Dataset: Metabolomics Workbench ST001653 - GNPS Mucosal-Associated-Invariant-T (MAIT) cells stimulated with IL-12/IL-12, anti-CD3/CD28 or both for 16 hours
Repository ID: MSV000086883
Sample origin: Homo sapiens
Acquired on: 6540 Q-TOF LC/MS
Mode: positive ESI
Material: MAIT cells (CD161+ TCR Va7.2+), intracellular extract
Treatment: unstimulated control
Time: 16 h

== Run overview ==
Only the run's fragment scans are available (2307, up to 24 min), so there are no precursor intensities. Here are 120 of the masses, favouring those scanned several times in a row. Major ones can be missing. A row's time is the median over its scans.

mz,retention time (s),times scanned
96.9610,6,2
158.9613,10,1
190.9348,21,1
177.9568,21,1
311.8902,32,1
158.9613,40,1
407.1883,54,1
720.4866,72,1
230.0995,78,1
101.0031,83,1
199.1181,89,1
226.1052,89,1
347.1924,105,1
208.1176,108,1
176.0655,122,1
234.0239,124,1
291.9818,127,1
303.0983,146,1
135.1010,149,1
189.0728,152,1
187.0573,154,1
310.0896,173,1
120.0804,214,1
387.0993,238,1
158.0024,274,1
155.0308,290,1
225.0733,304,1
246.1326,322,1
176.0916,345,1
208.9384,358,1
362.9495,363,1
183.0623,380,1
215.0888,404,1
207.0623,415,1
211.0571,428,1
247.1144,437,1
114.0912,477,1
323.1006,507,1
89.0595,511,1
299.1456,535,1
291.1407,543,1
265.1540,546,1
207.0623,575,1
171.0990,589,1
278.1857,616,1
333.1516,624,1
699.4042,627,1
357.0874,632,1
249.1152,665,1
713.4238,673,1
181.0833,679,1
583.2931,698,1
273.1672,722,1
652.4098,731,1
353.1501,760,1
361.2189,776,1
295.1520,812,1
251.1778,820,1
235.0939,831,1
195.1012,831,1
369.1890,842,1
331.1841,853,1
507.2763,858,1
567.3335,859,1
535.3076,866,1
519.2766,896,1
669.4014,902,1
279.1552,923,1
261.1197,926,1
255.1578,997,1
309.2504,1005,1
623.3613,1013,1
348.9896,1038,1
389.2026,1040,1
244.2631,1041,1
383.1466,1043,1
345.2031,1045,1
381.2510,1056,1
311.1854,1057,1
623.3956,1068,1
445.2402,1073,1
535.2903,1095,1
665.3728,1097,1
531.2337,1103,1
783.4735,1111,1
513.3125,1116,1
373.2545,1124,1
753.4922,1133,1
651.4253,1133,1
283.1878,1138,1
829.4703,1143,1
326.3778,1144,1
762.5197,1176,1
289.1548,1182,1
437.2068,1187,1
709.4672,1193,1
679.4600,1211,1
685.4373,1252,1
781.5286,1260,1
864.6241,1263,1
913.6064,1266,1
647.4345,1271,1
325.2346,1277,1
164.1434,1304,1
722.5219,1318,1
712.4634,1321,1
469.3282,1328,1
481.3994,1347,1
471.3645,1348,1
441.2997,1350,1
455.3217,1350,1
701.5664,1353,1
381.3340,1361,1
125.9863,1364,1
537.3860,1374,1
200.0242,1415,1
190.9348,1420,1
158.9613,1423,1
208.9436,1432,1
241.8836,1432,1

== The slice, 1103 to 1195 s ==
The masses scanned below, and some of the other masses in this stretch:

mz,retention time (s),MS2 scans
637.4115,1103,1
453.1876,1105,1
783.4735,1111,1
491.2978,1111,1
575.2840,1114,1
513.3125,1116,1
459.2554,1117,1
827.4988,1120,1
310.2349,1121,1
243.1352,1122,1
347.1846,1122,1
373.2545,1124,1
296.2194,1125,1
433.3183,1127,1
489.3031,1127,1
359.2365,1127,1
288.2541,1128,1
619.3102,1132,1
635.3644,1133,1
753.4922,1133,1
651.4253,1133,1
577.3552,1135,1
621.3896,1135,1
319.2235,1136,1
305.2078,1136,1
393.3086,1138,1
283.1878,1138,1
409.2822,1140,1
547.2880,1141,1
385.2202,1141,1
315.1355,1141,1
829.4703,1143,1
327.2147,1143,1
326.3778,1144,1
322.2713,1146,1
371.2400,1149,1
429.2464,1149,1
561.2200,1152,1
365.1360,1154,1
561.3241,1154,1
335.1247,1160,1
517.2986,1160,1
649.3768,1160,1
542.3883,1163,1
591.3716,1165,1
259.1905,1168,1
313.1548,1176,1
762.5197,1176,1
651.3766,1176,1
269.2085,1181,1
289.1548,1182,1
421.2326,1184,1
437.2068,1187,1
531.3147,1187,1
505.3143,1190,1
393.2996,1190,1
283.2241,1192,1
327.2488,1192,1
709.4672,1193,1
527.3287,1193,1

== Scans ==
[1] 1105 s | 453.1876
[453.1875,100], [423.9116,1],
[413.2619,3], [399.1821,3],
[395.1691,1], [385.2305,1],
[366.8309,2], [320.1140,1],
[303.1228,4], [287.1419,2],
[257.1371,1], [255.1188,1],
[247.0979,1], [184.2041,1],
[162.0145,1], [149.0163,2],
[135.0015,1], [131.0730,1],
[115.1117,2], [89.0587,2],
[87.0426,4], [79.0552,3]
Fragments with one fitting formula: 115.1117 C7H15O+, 89.0587 C4H9O2+. Possible markers: 89.0587 (polyethylene glycol unit).

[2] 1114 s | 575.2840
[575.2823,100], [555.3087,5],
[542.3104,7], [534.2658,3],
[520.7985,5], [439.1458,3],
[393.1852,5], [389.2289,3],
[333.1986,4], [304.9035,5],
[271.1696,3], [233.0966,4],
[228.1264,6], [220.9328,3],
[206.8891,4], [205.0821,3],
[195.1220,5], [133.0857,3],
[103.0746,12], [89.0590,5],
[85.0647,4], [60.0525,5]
Fragments with one fitting formula: 89.0590 C4H9O2+, 85.0647 C5H9O+. Possible markers: 89.0590 (polyethylene glycol unit).

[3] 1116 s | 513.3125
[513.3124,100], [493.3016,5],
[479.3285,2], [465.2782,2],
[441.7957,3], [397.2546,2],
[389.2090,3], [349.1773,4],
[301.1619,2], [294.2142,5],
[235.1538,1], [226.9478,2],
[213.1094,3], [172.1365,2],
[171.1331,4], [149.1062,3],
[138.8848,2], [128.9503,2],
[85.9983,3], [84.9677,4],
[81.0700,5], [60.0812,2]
Fragments with one fitting formula: 149.1062 C9H13N2+, 81.0700 C6H9+, 60.0812 C3H10N+.

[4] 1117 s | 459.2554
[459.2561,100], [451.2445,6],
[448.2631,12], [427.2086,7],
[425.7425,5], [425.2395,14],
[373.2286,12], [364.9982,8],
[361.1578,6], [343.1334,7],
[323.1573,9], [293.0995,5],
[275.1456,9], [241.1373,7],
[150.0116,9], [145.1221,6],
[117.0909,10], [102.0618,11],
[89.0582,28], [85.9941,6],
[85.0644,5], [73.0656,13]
Fragments with one fitting formula: 145.1221 C8H17O2+, 117.0909 C6H13O2+.

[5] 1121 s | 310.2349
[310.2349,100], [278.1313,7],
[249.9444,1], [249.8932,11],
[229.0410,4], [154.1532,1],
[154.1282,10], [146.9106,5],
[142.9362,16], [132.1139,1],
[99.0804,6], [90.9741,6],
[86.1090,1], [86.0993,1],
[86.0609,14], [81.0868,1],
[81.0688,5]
Ion formula C16H33NNaO3+; adduct and structure open. This ion alone may not settle the call.

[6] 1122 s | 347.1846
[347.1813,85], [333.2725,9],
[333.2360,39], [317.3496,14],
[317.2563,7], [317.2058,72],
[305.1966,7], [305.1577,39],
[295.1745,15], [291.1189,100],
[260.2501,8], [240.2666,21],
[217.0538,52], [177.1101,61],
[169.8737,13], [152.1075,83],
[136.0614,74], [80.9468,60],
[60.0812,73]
Fragments with one fitting formula: 152.1075 C9H14NO+, 60.0812 C3H10N+.

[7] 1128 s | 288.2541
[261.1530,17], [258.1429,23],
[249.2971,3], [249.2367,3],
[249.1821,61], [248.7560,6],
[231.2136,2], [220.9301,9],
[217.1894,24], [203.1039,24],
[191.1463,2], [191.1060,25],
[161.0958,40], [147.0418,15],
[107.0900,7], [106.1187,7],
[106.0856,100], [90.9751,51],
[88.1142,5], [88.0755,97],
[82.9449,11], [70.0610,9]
[M+H]+ of C16H33NO3; a weak lead is Lauryl diethanolamide, CCCCCCCCCCCC(=O)N(CCO)CCO or something close to it. Some main peaks are unassigned, so the spectrum may be mixed.

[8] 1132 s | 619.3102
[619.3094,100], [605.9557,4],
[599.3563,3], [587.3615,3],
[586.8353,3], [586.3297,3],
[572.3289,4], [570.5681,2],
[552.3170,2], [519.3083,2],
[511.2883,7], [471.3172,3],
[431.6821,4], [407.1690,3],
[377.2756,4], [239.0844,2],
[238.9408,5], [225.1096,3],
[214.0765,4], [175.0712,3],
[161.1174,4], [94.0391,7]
Fragments with one fitting formula: 161.1174 C8H17O3+, 94.0391 C4H4N3+.

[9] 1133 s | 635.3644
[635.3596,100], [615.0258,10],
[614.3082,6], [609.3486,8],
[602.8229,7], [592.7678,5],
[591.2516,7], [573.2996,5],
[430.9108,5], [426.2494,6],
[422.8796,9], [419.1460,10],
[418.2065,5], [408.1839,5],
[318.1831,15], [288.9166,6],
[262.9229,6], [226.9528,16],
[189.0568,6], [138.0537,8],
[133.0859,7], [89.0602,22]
Possibly a dimer of the ion at 318.1831. Fragments with one fitting formula: 133.0859 C6H13O3+, 89.0602 C4H9O2+. Possible markers: 133.0859 (polyethylene glycol unit), 89.0602 (polyethylene glycol unit).

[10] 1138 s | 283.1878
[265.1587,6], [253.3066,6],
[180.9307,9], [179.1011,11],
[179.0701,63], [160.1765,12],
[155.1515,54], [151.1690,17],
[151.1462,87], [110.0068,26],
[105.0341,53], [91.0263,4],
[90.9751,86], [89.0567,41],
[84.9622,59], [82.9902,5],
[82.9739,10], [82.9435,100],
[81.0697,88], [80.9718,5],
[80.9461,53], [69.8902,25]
Neutral losses: C5H8O4 to 151.1462. Fragments with one fitting formula: 81.0697 C6H9+.

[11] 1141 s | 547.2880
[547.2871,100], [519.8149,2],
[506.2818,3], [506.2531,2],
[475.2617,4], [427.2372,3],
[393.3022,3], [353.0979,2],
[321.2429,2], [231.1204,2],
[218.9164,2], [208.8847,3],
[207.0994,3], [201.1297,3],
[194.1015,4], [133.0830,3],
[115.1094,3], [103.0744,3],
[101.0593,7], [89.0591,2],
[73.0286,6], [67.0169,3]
Fragments with one fitting formula: 89.0591 C4H9O2+, 73.0286 C3H5O2+. Possible markers: 89.0591 (polyethylene glycol unit).

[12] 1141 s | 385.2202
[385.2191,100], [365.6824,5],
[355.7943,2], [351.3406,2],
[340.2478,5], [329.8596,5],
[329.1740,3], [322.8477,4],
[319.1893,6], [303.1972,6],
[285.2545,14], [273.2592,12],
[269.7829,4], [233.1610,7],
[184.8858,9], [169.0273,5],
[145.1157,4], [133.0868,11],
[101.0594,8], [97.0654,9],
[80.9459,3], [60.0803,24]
Fragments with one fitting formula: 97.0654 C6H9O+, 60.0803 C3H10N+.

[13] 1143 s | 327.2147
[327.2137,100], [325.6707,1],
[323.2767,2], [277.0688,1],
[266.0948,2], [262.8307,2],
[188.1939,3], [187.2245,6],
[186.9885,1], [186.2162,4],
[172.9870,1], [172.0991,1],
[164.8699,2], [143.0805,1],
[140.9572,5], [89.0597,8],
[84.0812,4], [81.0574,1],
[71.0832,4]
Fragments with one fitting formula: 89.0597 C4H9O2+, 84.0812 C5H10N+. Possible markers: 89.0597 (polyethylene glycol unit), 84.0812 (lysine or pipecolate immonium).

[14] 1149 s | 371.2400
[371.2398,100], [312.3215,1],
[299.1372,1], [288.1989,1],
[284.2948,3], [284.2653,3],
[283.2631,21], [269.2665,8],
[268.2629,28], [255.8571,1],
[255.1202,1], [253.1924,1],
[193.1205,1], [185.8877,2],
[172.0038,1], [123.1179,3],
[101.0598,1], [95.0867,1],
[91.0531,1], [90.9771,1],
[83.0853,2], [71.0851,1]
Ion formula probably C18H36NaO6+. The call may need more than this one scan.

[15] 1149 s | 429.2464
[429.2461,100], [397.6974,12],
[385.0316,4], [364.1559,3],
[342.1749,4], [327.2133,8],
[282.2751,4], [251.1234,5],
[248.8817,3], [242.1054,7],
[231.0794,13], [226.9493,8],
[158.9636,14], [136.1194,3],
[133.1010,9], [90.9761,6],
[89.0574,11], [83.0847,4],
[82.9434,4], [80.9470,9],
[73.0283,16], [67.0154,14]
Fragments with one fitting formula: 133.1010 C10H13+, 83.0847 C6H11+, 73.0283 C3H5O2+.

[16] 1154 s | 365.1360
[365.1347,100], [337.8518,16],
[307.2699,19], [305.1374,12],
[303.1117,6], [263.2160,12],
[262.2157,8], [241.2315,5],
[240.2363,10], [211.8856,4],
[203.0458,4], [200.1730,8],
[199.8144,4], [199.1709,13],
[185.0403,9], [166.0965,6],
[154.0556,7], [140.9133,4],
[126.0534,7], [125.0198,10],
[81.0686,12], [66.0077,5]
Ion formula probably C20H22NaO5+.

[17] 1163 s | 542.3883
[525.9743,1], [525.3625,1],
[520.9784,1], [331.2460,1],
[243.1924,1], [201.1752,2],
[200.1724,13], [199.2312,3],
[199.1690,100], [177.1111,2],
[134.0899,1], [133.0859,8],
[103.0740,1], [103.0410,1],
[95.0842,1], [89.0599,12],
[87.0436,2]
Likely CCCCCCCCCC(=O)OCCOCCOCCOCCOCCOCCOCCOCCO (C26H52O10, [M+NH4]+). Estimated probability 0.70.
Assigned peaks: 89.0599 C4H9O2+ (*CCOCCO); 133.0859 C6H13O3+ (*CCOCCOCCO); 199.1690 C12H23O2+ (*CCOC(=O)CCCCCCCCC)
Ranked candidates for C26H52O10 [M+NH4]+: CCCCCCCCCC(=O)OCCOCCOCCOCCOCCOCCOCCOCCO, p=0.70; not listed, p=0.30

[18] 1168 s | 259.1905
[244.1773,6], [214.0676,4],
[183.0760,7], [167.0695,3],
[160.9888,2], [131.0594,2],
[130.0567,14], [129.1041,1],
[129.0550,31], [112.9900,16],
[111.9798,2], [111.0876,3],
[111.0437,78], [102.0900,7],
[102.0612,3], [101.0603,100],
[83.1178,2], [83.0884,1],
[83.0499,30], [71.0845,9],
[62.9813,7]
C14H27O4+; most likely C14H26O4 as [M+H]+. No structure assigned. Estimated probability 0.98. Likely class: Fatty Acyls.
Assigned peaks: 71.0845 C5H11+; 83.0499 C5H7O+; 101.0603 C5H9O2+; 111.0437 C6H7O2+; 129.0550 C6H9O3+
Ranked candidates for C14H26O4 [M+H]+: Diisobutyl adipate, CC(C)COC(=O)CCCCC(=O)OCC(C)C, p=0.25; dibutyladipate, CCCCOC(=O)CCCCC(=O)OCCCC, p=0.14; not listed, p=0.61

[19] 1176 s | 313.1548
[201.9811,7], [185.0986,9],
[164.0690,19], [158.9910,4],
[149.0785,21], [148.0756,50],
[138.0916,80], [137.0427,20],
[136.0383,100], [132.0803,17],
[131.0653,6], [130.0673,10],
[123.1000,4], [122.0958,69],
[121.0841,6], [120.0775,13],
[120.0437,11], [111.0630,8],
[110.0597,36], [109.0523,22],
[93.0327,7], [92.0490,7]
Level 3: C18H20N2O3 | [M+H]+ | Hostavin VSU P or isomer | CCOc1ccccc1NC(=O)C(=O)Nc1ccccc1CC.
Assigned peaks: 92.0490 C6H6N+; 109.0523 C6H7NO+•; 110.0597 C6H8NO+; 120.0437 C7H6NO+; 122.0958 C8H12N+; 132.0803 C9H10N+; 136.0383 C7H6NO2+; 138.0916 C8H12NO+; 148.0756 C9H10NO+

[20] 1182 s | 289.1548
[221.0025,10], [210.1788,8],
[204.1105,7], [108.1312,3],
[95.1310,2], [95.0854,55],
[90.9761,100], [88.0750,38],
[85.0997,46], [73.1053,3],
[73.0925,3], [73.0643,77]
Fragments with one fitting formula: 95.0854 C7H11+, 88.0750 C4H10NO+.

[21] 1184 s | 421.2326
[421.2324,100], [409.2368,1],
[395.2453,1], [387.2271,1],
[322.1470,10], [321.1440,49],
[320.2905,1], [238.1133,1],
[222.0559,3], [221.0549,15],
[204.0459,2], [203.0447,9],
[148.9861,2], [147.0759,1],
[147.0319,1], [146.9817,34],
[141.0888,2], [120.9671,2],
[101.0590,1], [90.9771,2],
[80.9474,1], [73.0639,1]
C18H39NaO7P+; most likely C18H39O7P as [M+Na]+. No structure assigned. Estimated probability 0.97. Likely class: Organic phosphoric acids and derivatives.
Assigned peaks: 146.9817 C2H5NaO4P+; 203.0447 C6H13NaO4P+; 221.0549 C6H15NaO5P+; 321.1440 C12H27NaO6P+; 421.2324 precursor
Ranked candidates for C18H39O7P [M+Na]+: Tri(butoxyethyl)phosphate, CCCCOCCOP(=O)(OCCOCCCC)OCCOCCCC, p=0.17; not listed, p=0.83

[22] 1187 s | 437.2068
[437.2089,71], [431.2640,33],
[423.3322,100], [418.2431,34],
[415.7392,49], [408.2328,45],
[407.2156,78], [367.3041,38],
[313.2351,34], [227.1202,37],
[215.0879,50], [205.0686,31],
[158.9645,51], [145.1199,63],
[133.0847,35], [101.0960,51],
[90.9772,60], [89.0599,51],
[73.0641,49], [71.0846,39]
Comes out with scan 21, and the two masses fit one molecule, C18H39O7P, as [M+Na]+ there and [M+K]+ here. That would make the ion C18H39KO7P+.

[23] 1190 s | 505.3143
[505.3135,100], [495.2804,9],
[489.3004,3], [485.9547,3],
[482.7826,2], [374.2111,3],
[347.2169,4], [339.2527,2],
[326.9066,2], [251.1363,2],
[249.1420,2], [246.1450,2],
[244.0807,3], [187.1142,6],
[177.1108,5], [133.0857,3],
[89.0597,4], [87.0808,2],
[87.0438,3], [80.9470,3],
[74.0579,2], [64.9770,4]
Fragments with one fitting formula: 89.0597 C4H9O2+, 87.0808 C5H11O+, 87.0438 C4H7O2+. Possible markers: 89.0597 (polyethylene glycol unit).

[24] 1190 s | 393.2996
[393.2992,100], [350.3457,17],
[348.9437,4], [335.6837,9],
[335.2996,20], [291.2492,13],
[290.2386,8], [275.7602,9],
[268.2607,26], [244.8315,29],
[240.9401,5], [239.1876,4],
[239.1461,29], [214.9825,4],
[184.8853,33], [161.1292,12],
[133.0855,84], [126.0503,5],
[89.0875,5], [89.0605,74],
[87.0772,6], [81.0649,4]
Ion formula probably C24H41O4+.

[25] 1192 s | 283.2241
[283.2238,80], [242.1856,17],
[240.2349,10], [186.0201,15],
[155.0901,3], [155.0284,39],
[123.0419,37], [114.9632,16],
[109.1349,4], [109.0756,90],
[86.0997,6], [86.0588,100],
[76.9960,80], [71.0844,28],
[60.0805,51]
Fragments with one fitting formula: 60.0805 C3H10N+.

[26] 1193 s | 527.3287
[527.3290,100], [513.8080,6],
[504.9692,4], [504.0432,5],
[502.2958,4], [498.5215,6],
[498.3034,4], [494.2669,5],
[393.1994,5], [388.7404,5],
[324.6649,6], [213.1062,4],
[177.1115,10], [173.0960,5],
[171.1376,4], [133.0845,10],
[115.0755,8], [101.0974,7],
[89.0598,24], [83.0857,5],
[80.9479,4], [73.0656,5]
Fragments with one fitting formula: 115.0755 C6H11O2+, 89.0598 C4H9O2+, 83.0857 C6H11+. Possible markers: 89.0598 (polyethylene glycol unit).

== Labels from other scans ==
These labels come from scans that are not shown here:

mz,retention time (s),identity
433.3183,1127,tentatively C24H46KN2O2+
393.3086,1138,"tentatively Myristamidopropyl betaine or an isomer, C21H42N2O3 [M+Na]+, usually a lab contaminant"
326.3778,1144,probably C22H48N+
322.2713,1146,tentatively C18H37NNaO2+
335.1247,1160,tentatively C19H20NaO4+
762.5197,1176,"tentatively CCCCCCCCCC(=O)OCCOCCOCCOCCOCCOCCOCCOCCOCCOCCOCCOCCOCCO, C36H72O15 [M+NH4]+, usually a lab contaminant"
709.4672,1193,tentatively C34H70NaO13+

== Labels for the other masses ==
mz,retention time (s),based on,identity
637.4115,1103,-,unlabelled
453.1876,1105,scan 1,unlabelled
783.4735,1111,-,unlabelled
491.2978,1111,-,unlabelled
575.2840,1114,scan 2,unlabelled
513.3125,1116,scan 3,unlabelled
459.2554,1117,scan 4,unlabelled
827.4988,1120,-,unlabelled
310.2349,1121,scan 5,probably C16H33NNaO3+
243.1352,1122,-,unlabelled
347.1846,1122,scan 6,unlabelled
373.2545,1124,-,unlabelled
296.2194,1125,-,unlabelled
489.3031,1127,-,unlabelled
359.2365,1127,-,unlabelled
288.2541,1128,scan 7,"tentatively Lauryl diethanolamide or an isomer, C16H33NO3 [M+H]+ (the spectrum may be mixed), usually a lab contaminant"
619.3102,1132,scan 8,unlabelled
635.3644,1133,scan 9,unlabelled
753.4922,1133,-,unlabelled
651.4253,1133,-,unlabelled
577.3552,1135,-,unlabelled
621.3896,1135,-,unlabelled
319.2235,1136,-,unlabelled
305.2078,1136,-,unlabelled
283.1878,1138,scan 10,unlabelled
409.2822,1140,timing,"probably [M+K]+ of the molecule that gives 393.3086 (tentatively Myristamidopropyl betaine or an isomer), usually a lab contaminant"
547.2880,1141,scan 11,unlabelled
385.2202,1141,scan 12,unlabelled
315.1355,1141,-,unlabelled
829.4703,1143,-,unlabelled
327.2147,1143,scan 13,unlabelled
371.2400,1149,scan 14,tentatively C18H36NaO6+
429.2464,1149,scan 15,unlabelled
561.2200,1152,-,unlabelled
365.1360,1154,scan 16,tentatively C20H22NaO5+
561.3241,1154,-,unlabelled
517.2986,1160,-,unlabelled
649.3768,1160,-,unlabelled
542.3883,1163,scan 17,"likely CCCCCCCCCC(=O)OCCOCCOCCOCCOCCOCCOCCOCCO, C26H52O10 [M+NH4]+, usually a lab contaminant"
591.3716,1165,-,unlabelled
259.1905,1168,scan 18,probably C14H26O4 [M+H]+
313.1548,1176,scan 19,"tentatively Hostavin VSU P or an isomer, C18H20N2O3 [M+H]+, usually a lab contaminant"
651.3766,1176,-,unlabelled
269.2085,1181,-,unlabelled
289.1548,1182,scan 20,unlabelled
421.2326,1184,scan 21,probably C18H39O7P [M+Na]+
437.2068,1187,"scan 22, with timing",probably [M+K]+ of the molecule that gives 421.2326 (C18H39O7P)
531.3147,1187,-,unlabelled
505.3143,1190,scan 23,unlabelled
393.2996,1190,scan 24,tentatively C24H41O4+
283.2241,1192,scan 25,unlabelled
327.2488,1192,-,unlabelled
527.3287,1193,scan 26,unlabelled

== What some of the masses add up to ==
- At 1138 s, 2 masses probably come from one molecule, tentatively Myristamidopropyl betaine or an isomer (C21H42N2O3), usually a lab contaminant: 393.3086 [M+Na]+ and 409.2822 [M+K]+.
- At 1184 s, 2 masses probably come from one molecule, C18H39O7P: 421.2326 [M+Na]+ and 437.2068 [M+K]+.